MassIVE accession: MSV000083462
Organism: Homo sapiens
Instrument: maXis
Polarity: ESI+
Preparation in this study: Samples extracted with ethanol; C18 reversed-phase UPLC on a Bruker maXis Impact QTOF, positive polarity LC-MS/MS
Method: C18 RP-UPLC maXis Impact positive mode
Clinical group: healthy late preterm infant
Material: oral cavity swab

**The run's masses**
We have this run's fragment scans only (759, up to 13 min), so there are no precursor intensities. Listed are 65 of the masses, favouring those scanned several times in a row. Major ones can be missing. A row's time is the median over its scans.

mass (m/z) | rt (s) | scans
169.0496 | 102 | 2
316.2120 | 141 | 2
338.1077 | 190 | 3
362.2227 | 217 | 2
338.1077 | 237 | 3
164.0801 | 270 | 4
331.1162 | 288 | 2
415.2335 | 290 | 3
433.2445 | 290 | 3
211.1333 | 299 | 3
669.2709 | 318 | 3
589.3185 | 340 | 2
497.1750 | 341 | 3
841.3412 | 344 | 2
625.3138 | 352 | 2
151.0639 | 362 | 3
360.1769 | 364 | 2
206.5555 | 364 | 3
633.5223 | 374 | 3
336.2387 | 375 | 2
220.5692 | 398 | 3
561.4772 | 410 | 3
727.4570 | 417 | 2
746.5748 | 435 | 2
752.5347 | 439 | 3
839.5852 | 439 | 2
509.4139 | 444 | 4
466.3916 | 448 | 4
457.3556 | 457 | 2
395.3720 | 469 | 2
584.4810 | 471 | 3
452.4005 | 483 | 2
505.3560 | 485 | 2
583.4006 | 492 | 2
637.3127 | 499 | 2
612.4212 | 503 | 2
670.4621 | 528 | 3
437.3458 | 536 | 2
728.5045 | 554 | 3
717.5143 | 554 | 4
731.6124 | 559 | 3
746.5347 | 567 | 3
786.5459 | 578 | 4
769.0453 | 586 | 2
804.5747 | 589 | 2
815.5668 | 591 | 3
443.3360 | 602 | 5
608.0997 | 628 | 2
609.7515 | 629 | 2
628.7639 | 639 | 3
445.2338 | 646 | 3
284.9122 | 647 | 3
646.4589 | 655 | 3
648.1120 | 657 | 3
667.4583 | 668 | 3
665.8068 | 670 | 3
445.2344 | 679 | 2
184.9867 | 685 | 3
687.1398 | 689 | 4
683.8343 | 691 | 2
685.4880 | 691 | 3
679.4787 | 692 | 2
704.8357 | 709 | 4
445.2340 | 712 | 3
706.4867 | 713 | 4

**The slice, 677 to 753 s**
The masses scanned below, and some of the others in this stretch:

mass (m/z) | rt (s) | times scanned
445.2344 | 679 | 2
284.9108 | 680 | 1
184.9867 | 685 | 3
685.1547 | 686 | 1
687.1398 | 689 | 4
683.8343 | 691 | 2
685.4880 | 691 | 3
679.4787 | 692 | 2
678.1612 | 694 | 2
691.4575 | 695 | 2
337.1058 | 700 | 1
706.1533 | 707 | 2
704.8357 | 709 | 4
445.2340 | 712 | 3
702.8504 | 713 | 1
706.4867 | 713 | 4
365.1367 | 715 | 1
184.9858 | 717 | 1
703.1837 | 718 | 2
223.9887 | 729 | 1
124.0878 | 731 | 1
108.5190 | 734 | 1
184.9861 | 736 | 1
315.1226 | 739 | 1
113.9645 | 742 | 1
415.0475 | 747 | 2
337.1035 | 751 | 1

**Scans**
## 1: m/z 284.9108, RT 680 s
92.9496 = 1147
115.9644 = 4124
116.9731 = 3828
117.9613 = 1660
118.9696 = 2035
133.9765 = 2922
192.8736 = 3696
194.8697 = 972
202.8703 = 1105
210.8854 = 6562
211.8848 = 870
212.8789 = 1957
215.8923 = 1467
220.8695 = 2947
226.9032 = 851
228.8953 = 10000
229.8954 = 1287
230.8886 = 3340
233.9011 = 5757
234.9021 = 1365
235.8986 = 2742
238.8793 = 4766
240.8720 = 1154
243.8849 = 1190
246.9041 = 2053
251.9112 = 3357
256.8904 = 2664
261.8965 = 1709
Reads as inorganic or metal-containing ion. Estimated probability 0.80.

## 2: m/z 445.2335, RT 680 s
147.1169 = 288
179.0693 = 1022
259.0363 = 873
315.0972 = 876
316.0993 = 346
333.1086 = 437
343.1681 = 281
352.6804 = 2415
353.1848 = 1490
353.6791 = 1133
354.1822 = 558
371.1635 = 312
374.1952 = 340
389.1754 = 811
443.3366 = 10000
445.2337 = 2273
Ion formula probably C20H39NaO7P+. Much of the strong signal is not assigned to this ion.

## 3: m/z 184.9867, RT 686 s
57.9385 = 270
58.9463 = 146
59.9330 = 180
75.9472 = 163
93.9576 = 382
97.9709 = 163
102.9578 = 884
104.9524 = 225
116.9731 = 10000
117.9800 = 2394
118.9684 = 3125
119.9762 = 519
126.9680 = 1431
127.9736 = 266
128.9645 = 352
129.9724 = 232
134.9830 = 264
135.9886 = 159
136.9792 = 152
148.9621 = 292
Reads as inorganic or metal-containing ion. Estimated probability 0.80.

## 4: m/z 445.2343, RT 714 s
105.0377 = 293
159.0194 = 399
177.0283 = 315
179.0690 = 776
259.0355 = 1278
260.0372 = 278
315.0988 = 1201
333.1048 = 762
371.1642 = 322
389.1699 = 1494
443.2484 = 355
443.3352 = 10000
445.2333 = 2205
Ion formula probably C20H39NaO7P+. Much of the strong signal is not assigned to this ion.

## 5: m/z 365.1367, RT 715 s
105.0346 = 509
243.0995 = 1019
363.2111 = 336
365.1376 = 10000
Tentatively Di(propylene glycol) dibenzoate, CC(COCC(C)OC(=O)c1ccccc1)OC(=O)c1ccccc1 or a related isomer (C20H22O5, [M+Na]+). Estimated probability 0.70.
Candidates for C20H22O5 [M+Na]+, with the chance of each: Di(propylene glycol) dibenzoate, CC(COCC(C)OC(=O)c1ccccc1)OC(=O)c1ccccc1: 23%; [2-(benzoyloxymethyl)-2-(hydroxymethyl)butyl] benzoate, CCC(CO)(COC(=O)c1ccccc1)COC(=O)c1ccccc1: 11%; 3-(3-benzoyloxypropoxy)propyl benzoate, O=C(OCCCOCCCOC(=O)c1ccccc1)c1ccccc1: 7%; 1-(1-benzoyloxypropoxy)propyl benzoate, CCC(OC(=O)c1ccccc1)OC(CC)OC(=O)c1ccccc1: 5%; 2-(2-benzoyloxypropoxy)propyl benzoate, CC(COC(=O)c1ccccc1)OCC(C)OC(=O)c1ccccc1: 4%; other: 50%

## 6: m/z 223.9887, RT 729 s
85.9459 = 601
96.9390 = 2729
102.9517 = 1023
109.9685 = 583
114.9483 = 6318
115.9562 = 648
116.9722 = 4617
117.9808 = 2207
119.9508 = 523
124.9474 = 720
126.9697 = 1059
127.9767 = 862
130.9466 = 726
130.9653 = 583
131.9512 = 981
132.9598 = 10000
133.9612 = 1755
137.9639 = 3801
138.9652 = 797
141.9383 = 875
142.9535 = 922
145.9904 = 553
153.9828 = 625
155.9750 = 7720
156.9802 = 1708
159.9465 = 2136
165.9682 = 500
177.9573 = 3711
Reads as inorganic or metal-containing ion. Estimated probability 0.80.

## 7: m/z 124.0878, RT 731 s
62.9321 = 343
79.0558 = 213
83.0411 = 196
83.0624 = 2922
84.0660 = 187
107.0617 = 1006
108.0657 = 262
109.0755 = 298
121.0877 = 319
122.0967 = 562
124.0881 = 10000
Composition C6H10N3+; not identified further. Estimated probability 1.00.

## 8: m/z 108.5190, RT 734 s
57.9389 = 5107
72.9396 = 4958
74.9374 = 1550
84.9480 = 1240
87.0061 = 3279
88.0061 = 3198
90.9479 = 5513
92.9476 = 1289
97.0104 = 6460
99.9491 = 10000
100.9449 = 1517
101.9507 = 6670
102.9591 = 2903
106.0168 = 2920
Reads as inorganic or metal-containing ion. This scan alone may not settle the call. Estimated probability 0.78.

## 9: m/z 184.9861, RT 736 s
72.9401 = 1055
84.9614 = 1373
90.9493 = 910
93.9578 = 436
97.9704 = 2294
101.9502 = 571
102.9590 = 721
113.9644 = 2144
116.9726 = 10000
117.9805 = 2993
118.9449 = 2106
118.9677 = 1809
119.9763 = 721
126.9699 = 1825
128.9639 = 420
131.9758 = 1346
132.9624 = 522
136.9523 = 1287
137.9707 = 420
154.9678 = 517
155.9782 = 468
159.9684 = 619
Reads as inorganic or metal-containing ion. Estimated probability 0.80.

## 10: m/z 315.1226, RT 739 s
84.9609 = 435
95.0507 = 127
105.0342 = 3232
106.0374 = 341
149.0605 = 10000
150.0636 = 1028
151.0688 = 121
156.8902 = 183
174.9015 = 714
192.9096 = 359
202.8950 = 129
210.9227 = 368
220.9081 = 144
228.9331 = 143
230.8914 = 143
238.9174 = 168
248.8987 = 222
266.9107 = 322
[M+H]+ of C18H18O5, probably Diethylene glycol dibenzoate, O=C(OCCOCCOC(=O)c1ccccc1)c1ccccc1. This scan alone may not settle the call. Estimated probability 0.75.
Candidates for C18H18O5 [M+H]+, with the chance of each: Diethylene glycol dibenzoate, O=C(OCCOCCOC(=O)c1ccccc1)c1ccccc1: 75%; other: 25%

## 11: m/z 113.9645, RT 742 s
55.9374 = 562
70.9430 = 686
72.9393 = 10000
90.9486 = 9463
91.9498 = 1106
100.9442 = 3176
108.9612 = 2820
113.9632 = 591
Reads as inorganic or metal-containing ion. Estimated probability 0.80.

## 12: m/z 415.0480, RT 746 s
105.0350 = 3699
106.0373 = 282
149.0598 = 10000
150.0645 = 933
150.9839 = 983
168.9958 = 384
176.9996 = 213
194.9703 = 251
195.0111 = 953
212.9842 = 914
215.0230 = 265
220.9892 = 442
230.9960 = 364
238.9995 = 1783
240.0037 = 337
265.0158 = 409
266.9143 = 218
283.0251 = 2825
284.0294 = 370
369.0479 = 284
Candidate ion formulas, none certain: C18H16NaO8S+, score 0.11.

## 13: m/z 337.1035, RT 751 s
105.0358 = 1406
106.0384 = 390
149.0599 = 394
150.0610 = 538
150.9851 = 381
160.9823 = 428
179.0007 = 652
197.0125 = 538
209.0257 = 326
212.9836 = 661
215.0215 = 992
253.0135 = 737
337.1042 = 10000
Ion formula probably C18H18NaO5+. This scan alone may not settle the call.

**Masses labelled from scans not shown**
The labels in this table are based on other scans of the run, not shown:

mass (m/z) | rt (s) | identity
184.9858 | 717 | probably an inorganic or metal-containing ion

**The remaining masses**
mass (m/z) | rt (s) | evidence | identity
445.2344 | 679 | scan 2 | tentatively C20H39NaO7P+ (the spectrum may be mixed)
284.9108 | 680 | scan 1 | probably an inorganic or metal-containing ion
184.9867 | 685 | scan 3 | probably an inorganic or metal-containing ion
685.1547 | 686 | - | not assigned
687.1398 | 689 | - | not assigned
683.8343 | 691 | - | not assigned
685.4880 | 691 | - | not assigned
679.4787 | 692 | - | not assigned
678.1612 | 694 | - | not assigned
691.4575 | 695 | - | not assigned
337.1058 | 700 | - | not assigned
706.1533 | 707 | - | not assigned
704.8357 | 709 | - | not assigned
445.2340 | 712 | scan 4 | tentatively C20H39NaO7P+ (the spectrum may be mixed)
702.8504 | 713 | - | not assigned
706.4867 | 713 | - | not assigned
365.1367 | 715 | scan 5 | tentatively Di(propylene glycol) dibenzoate or an isomer, C20H22O5 [M+Na]+, usually a lab contaminant
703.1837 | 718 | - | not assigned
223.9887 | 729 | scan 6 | probably an inorganic or metal-containing ion
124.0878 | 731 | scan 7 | C6H10N3+
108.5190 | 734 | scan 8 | probably an inorganic or metal-containing ion
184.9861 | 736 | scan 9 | probably an inorganic or metal-containing ion
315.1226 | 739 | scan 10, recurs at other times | likely Diethylene glycol dibenzoate, C18H18O5 [M+H]+, usually a lab contaminant (perhaps background, or a peak's tail)
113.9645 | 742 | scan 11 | probably an inorganic or metal-containing ion
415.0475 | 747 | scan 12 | not assigned
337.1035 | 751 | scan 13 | tentatively C18H18NaO5+